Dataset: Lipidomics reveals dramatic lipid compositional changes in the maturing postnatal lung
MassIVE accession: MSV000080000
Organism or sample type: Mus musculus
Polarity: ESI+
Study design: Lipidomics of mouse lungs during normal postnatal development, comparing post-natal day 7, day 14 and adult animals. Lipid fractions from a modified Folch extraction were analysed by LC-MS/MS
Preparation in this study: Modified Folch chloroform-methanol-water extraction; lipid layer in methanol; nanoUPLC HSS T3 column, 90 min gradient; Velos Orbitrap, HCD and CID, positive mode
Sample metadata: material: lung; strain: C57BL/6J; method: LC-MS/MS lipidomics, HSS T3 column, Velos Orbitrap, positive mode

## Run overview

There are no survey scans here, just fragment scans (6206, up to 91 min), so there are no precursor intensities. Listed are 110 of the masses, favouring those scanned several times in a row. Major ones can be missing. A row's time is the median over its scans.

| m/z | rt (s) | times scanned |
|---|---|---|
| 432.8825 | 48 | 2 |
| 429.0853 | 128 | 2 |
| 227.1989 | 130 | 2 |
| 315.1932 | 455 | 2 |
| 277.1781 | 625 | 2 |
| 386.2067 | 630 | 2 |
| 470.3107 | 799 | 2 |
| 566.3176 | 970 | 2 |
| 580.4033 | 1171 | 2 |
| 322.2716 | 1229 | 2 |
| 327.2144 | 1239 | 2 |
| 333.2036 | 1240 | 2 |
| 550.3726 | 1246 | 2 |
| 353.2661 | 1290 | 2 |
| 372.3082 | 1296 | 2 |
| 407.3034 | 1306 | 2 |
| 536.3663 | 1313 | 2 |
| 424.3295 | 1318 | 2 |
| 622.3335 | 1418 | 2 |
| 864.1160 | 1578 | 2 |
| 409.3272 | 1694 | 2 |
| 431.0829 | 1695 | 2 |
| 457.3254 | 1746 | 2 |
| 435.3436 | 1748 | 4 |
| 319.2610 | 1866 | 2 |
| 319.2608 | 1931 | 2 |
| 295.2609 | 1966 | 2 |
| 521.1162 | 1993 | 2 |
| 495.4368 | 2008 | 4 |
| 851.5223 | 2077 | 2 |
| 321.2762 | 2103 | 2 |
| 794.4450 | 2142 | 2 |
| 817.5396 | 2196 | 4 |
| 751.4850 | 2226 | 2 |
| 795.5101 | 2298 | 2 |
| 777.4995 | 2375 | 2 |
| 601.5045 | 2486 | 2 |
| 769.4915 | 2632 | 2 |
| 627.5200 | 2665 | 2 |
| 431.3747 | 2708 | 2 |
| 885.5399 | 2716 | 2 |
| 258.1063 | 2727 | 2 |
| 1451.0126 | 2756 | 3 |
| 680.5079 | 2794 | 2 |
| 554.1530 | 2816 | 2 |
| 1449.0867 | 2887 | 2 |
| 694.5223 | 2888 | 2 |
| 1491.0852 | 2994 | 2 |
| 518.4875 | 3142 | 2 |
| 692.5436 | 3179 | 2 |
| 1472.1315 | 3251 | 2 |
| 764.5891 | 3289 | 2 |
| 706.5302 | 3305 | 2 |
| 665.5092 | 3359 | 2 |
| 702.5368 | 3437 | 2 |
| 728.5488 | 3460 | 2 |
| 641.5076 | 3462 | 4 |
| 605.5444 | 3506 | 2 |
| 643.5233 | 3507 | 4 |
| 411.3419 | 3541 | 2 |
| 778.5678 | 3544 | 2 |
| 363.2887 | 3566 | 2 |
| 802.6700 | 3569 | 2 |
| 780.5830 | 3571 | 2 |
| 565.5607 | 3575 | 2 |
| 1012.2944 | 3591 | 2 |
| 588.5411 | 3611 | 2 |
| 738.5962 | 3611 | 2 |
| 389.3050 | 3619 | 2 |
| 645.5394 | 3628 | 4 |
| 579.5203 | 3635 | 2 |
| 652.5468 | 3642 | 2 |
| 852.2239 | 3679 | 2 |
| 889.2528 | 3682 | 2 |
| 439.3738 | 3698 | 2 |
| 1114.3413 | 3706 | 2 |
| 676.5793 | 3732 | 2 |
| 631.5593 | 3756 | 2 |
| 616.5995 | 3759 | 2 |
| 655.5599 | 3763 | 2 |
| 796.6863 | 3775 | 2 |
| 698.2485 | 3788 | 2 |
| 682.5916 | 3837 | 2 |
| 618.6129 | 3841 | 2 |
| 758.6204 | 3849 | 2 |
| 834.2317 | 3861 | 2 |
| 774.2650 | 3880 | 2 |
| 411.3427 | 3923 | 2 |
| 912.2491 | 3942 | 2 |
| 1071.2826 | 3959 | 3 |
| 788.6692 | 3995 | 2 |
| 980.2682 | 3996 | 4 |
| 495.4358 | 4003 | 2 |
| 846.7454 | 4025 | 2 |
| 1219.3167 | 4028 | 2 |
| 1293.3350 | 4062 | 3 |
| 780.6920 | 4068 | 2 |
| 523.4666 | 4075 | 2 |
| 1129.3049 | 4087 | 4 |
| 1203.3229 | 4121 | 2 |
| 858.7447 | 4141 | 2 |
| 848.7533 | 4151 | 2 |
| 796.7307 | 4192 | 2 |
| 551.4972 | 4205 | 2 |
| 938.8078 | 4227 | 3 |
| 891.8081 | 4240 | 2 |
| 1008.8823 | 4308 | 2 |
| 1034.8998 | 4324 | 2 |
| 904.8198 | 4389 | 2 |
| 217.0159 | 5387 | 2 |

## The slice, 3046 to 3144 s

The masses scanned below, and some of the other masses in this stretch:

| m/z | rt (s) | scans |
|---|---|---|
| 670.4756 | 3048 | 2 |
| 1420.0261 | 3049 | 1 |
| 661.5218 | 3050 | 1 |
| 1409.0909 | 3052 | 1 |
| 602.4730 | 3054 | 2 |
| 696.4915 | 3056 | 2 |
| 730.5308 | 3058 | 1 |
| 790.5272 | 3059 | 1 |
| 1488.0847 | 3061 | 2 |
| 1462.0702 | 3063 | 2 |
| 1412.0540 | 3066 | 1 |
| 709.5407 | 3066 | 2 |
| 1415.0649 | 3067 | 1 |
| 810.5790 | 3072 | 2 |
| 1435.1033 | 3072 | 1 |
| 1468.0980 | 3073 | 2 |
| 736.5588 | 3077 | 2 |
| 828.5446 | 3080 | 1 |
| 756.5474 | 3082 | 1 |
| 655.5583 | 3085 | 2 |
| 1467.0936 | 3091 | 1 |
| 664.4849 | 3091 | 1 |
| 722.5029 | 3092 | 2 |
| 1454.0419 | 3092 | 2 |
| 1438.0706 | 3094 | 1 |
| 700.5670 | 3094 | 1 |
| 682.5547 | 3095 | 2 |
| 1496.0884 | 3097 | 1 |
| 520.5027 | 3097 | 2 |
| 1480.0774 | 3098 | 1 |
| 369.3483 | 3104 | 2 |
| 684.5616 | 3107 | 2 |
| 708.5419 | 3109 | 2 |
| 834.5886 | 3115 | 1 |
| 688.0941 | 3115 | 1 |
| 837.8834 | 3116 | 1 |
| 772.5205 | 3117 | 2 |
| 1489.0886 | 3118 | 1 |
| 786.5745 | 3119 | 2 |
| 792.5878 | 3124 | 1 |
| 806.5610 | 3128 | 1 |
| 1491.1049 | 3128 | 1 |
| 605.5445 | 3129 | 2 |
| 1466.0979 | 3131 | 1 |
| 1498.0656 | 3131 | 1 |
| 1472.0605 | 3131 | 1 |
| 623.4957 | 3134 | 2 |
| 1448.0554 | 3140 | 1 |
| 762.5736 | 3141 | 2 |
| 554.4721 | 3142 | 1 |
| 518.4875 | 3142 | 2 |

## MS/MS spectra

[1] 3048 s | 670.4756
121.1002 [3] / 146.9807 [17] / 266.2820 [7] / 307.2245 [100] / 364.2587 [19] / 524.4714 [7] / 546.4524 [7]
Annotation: The ion is C37H69NO7P+. (p = 1.00).
Fragment ions: m/z 266.2820 C18H36N+; m/z 307.2245 C19H31O3+; m/z 364.2587 C18H39NO4P+

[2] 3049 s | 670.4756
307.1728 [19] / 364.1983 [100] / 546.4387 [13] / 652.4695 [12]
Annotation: The ion is C37H69NO7P+. This scan alone may not settle the call. (p = 0.98).
Fragment ions: m/z 652.4695 C37H67NO6P+

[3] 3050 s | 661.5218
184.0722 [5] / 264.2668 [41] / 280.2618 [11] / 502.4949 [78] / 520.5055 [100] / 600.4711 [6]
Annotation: Lipid PE-Cer 34:1;O2 (C36H73N2O6P, [M+H]+); chains and positions are not fixed. (p = 0.98).
Fragment ions: m/z 184.0722 C5H15NO4P+; m/z 264.2668 C18H34N+; m/z 280.2618 C18H34NO+; m/z 502.4949 C34H64NO+; m/z 520.5055 C34H66NO2+; m/z 600.4711 C34H67NO5P+

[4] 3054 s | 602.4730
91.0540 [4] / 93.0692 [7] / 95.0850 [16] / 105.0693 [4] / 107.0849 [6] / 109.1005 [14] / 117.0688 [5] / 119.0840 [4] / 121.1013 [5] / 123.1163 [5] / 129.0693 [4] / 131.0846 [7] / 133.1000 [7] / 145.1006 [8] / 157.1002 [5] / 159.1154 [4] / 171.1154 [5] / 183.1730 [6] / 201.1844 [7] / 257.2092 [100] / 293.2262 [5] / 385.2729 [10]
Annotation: Ion formula probably C37H64NO5+.
Fragment ions: m/z 91.0540 C7H7+; m/z 93.0692 C7H9+; m/z 95.0850 C7H11+; m/z 105.0693 C8H9+; m/z 107.0849 C8H11+; m/z 109.1005 C8H13+; m/z 117.0688 C9H9+; m/z 119.0840 C9H11+; m/z 121.1013 C9H13+; m/z 123.1163 C9H15+; m/z 129.0693 C10H9+; m/z 131.0846 C10H11+; m/z 133.1000 C10H13+; m/z 145.1006 C11H13+; m/z 157.1002 C12H13+; m/z 159.1154 C12H15+; m/z 171.1154 C13H15+; m/z 183.1730 C12H23O+; m/z 201.1844 C12H25O2+; m/z 257.2092 C15H29O3+; m/z 293.2262 C22H29+; m/z 385.2729 C25H37O3+

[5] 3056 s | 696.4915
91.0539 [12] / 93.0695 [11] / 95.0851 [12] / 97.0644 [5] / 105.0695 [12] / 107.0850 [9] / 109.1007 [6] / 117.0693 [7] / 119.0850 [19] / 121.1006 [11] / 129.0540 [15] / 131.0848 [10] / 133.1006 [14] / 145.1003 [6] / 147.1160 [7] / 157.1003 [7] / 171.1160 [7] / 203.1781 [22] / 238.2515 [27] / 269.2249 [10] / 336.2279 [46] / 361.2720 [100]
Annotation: Ion C39H71NO7P+, likely [M+H]+ of C39H70NO7P; structure open. (p = 0.99).
Fragment ions: m/z 91.0539 C7H7+; m/z 93.0695 C7H9+; m/z 95.0851 C7H11+; m/z 97.0644 C6H9O+; m/z 105.0695 C8H9+; m/z 107.0850 C8H11+; m/z 109.1007 C8H13+; m/z 117.0693 C9H9+; m/z 119.0850 C9H11+; m/z 121.1006 C9H13+; m/z 129.0540 C6H9O3+; m/z 131.0848 C10H11+; m/z 133.1006 C10H13+; m/z 145.1003 C11H13+; m/z 147.1160 C11H15+; m/z 157.1003 C12H13+; m/z 171.1160 C13H15+; m/z 203.1781 C15H23+; m/z 238.2515 C16H32N+; m/z 269.2249 C20H29+; m/z 336.2279 C16H35NO4P+; m/z 361.2720 C23H37O3+

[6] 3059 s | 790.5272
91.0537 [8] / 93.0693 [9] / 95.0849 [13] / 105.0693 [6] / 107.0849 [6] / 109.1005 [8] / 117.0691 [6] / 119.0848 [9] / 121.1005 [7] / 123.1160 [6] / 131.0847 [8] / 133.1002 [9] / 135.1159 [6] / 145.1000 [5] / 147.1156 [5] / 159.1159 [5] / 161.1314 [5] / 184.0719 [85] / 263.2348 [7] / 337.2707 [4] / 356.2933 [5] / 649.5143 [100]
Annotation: The ion is C45H77NO8P+. (p = 1.00).
Fragment ions: m/z 91.0537 C7H7+; m/z 93.0693 C7H9+; m/z 95.0849 C7H11+; m/z 105.0693 C8H9+; m/z 107.0849 C8H11+; m/z 109.1005 C8H13+; m/z 117.0691 C9H9+; m/z 119.0848 C9H11+; m/z 121.1005 C9H13+; m/z 123.1160 C9H15+; m/z 131.0847 C10H11+; m/z 133.1002 C10H13+; m/z 135.1159 C10H15+; m/z 145.1000 C11H13+; m/z 147.1156 C11H15+; m/z 159.1159 C12H15+; m/z 161.1314 C12H17+; m/z 184.0719 C5H15NO4P+; m/z 263.2348 C18H31O+; m/z 337.2707 C21H37O3+; m/z 356.2933 C24H38NO+; m/z 649.5143 C43H69O4+

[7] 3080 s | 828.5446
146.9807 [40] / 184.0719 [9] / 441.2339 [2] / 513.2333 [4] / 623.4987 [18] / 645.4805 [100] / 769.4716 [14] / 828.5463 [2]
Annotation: Ion C46H80NNaO8P+, likely [M+Na]+ of C46H80NO8P; structure open. (p = 0.98).
Fragment ions: m/z 146.9807 C2H5NaO4P+; m/z 513.2333 C27H39NaO6P+; m/z 769.4716 C43H71NaO8P+; m/z 828.5463 precursor

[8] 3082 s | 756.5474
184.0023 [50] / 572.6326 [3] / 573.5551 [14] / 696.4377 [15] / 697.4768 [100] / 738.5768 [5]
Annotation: Losses from the precursor: C3H9N to 697.4768. Tentative formulas, best first: C42H79NO8P+ 0.52. The first would be C42H78NO8P as [M+H]+. Assuming C42H79NO8P+: assigned ions: 697.4768 C39H70O8P+, 573.5551 C39H73O2+. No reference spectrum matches.

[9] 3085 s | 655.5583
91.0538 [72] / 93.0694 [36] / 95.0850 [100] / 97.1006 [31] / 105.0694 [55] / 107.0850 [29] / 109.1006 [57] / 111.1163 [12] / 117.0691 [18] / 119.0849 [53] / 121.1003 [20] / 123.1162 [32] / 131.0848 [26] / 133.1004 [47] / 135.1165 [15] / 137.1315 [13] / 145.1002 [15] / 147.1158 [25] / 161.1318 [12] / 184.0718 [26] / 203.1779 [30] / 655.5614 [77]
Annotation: Ion C43H75O4+, likely [M+H-H2O]+ of C43H76O5; structure open. (p = 0.97). Likely class: Glycerolipids.
Fragment ions: m/z 91.0538 C7H7+; m/z 93.0694 C7H9+; m/z 95.0850 C7H11+; m/z 97.1006 C7H13+; m/z 105.0694 C8H9+; m/z 107.0850 C8H11+; m/z 109.1006 C8H13+; m/z 111.1163 C8H15+; m/z 117.0691 C9H9+; m/z 119.0849 C9H11+; m/z 121.1003 C9H13+; m/z 123.1162 C9H15+; m/z 131.0848 C10H11+; m/z 133.1004 C10H13+; m/z 135.1165 C10H15+; m/z 137.1315 C10H17+; m/z 145.1002 C11H13+; m/z 147.1158 C11H15+; m/z 161.1318 C12H17+; m/z 203.1779 C15H23+; m/z 655.5614 precursor

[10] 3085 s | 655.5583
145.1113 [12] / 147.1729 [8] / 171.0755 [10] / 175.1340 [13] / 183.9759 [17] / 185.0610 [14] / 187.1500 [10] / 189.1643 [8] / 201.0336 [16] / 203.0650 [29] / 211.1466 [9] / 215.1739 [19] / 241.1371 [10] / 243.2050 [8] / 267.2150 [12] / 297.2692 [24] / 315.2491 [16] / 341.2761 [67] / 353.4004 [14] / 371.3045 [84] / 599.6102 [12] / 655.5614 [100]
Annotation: The ion is C43H75O4+. This scan alone may not settle the call. Much of the strong signal is not assigned to this ion.

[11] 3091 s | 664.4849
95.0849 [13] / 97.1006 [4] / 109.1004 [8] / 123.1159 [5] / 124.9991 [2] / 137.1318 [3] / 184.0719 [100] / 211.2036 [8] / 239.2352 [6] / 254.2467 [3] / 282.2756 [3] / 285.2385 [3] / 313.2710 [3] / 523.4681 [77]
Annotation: The ion is C35H71NO8P+. (p = 1.00).
Fragment ions: m/z 95.0849 C7H11+; m/z 109.1004 C8H13+; m/z 123.1159 C9H15+; m/z 184.0719 C5H15NO4P+; m/z 211.2036 C14H27O+; m/z 239.2352 C16H31O+; m/z 523.4681 C33H63O4+

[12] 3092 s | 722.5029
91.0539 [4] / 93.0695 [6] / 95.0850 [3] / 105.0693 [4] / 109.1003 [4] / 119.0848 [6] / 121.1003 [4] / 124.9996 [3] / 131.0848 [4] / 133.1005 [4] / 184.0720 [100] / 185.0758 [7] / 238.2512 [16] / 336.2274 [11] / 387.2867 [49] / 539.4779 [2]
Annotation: Ion formula probably C41H73NO7P+. (p = 0.67).
Fragment ions: m/z 91.0539 C7H7+; m/z 93.0695 C7H9+; m/z 105.0693 C8H9+; m/z 109.1003 C8H13+; m/z 119.0848 C9H11+; m/z 121.1003 C9H13+; m/z 131.0848 C10H11+; m/z 133.1005 C10H13+; m/z 184.0720 C5H15NO4P+; m/z 238.2512 C16H32N+; m/z 336.2274 C16H35NO4P+; m/z 387.2867 C25H39O3+

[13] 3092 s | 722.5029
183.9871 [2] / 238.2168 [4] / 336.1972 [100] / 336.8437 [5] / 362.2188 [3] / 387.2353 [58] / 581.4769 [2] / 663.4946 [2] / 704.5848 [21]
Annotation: Tentative formulas, best first: C41H73NO7P+ 0.08. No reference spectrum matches.

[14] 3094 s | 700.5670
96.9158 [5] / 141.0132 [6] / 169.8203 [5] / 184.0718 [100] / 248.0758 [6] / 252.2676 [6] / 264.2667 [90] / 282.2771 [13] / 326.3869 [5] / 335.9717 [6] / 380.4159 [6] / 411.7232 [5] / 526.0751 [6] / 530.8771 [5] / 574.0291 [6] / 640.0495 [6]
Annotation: Lipid: HexCer 18:1;O2/16:0 (C40H77NO8, [M+H]+). Double-bond positions are not determined.
Fragment ions: m/z 248.0758 C9H14NO7+; m/z 252.2676 C17H34N+; m/z 264.2667 C18H34N+; m/z 282.2771 C18H36NO+

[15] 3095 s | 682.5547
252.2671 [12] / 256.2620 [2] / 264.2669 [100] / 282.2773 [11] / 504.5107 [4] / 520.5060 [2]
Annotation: A weak lead: HexCer 34:1;O2, C40H77NO8, [M+H-H2O]+. (p = 0.59).
Fragment ions: m/z 252.2671 C17H34N+; m/z 264.2669 C18H34N+; m/z 282.2773 C18H36NO+

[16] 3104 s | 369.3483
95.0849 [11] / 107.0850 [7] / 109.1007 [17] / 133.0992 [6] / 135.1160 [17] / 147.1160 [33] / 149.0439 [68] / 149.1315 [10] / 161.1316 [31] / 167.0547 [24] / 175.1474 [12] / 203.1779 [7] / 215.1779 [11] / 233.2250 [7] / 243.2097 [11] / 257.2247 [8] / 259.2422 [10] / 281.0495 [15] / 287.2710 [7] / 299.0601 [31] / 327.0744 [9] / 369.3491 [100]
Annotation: Low-mass fragments fit 161.1316 C12H17+, 149.1315 C11H17+, 147.1160 C11H15+, 135.1160 C10H15+, 109.1007 C8H13+, 107.0850 C8H11+, 95.0849 C7H11+. No formula scored well. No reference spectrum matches.

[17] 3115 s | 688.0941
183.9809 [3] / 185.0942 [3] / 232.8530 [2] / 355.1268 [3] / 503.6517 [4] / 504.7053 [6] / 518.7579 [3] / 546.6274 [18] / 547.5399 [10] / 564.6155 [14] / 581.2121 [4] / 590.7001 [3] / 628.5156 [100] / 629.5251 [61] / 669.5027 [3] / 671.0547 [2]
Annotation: Reads as inorganic or metal-containing ion. (p = 0.65)

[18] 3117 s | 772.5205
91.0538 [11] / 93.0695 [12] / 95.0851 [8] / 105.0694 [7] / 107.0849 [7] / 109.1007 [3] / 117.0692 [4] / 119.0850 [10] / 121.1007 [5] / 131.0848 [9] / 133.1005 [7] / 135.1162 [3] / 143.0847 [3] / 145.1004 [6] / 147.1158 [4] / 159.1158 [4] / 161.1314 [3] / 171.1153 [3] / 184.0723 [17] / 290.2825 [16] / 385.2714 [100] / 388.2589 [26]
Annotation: Ion C45H75NO7P+, likely [M+H]+ of C45H74NO7P; structure open. (p = 0.95).
Fragment ions: m/z 91.0538 C7H7+; m/z 93.0695 C7H9+; m/z 95.0851 C7H11+; m/z 105.0694 C8H9+; m/z 107.0849 C8H11+; m/z 117.0692 C9H9+; m/z 119.0850 C9H11+; m/z 121.1007 C9H13+; m/z 131.0848 C10H11+; m/z 133.1005 C10H13+; m/z 145.1004 C11H13+; m/z 147.1158 C11H15+; m/z 159.1158 C12H15+; m/z 184.0723 C5H15NO4P+; m/z 290.2825 C20H36N+; m/z 385.2714 C25H37O3+; m/z 388.2589 C20H39NO4P+

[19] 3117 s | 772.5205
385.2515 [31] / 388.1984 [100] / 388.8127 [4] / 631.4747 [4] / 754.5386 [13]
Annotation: A weak lead: PE 40:7, C45H76NO8P, [M+H-H2O]+. (p = 0.66).
Fragment ions: m/z 385.2515 C28H33O+; m/z 388.1984 C19H33O6P+•

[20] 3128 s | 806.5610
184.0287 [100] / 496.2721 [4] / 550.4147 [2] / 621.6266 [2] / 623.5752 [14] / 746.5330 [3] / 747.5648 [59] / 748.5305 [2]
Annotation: Ion formula probably C46H81NO8P+. (p = 0.85). Likely class: Glycerophospholipids.
Fragment ions: m/z 623.5752 C43H75O2+; m/z 747.5648 C45H80O6P+

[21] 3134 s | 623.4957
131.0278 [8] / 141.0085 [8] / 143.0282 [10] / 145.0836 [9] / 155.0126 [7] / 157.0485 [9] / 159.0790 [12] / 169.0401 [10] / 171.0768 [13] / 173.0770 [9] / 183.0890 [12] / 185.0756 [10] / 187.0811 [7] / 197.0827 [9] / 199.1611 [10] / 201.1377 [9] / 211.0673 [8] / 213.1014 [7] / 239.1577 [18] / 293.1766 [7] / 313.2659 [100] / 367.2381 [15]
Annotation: The ion is C41H67O4+. This scan alone may not settle the call. Much of the strong signal is not assigned to this ion.

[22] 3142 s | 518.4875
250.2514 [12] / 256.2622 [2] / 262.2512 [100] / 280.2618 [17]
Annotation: A weak lead: Cer 34:2;O2, C34H65NO3, [M+H-H2O]+. (p = 0.58).
Fragment ions: m/z 250.2514 C17H32N+; m/z 262.2512 C18H32N+; m/z 280.2618 C18H34NO+

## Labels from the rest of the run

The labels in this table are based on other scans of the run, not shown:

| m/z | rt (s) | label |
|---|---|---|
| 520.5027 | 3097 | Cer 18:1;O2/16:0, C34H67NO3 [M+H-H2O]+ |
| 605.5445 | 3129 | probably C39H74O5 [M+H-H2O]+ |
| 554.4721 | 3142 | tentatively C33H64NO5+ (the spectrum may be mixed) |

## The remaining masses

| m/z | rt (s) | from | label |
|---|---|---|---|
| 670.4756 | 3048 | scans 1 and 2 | C37H69NO7P+ |
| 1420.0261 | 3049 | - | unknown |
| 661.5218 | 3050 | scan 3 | PE-Cer 34:1;O2, C36H73N2O6P [M+H]+ |
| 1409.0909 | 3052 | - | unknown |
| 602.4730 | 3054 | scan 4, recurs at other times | tentatively C37H64NO5+ (perhaps background, or a peak's tail) |
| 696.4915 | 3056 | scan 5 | probably C39H70NO7P [M+H]+ |
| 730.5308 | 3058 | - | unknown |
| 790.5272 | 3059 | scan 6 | C45H77NO8P+ |
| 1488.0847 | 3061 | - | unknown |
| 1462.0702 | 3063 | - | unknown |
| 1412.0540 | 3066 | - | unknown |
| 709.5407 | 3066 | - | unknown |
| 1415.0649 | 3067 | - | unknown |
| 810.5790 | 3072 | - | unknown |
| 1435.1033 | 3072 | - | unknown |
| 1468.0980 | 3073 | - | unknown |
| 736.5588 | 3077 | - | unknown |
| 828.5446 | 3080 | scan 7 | probably C46H80NO8P [M+Na]+ |
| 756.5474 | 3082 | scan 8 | unknown |
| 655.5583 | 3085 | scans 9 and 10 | probably C43H76O5 [M+H-H2O]+ |
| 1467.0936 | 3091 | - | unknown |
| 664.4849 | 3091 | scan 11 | C35H71NO8P+ |
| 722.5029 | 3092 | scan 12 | tentatively C41H73NO7P+ |
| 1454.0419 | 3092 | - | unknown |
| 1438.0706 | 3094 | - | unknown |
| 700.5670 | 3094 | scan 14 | HexCer 18:1;O2/16:0, C40H77NO8 [M+H]+ |
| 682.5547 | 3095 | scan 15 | tentatively HexCer 34:1;O2, C40H77NO8 [M+H-H2O]+ |
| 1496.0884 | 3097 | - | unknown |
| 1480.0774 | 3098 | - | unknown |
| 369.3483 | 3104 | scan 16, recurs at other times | unknown (perhaps background, or a peak's tail) |
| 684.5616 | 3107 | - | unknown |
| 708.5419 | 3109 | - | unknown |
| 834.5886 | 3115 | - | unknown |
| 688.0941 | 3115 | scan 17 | probably an inorganic or metal-containing ion |
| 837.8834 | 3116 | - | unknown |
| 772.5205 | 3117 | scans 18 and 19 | tentatively PE 40:7, C45H76NO8P [M+H-H2O]+ |
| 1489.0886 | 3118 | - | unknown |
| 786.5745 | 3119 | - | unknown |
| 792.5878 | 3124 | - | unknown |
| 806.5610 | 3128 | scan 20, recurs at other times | tentatively C46H81NO8P+ (perhaps background, or a peak's tail) |
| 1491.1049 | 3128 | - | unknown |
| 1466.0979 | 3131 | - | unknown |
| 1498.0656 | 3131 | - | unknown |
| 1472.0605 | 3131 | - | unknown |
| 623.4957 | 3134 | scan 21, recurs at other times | probably C41H67O4+ (the spectrum may be mixed) (perhaps background, or a peak's tail) |
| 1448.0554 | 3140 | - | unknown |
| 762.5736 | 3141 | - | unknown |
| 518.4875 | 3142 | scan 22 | tentatively Cer 34:2;O2, C34H65NO3 [M+H-H2O]+ |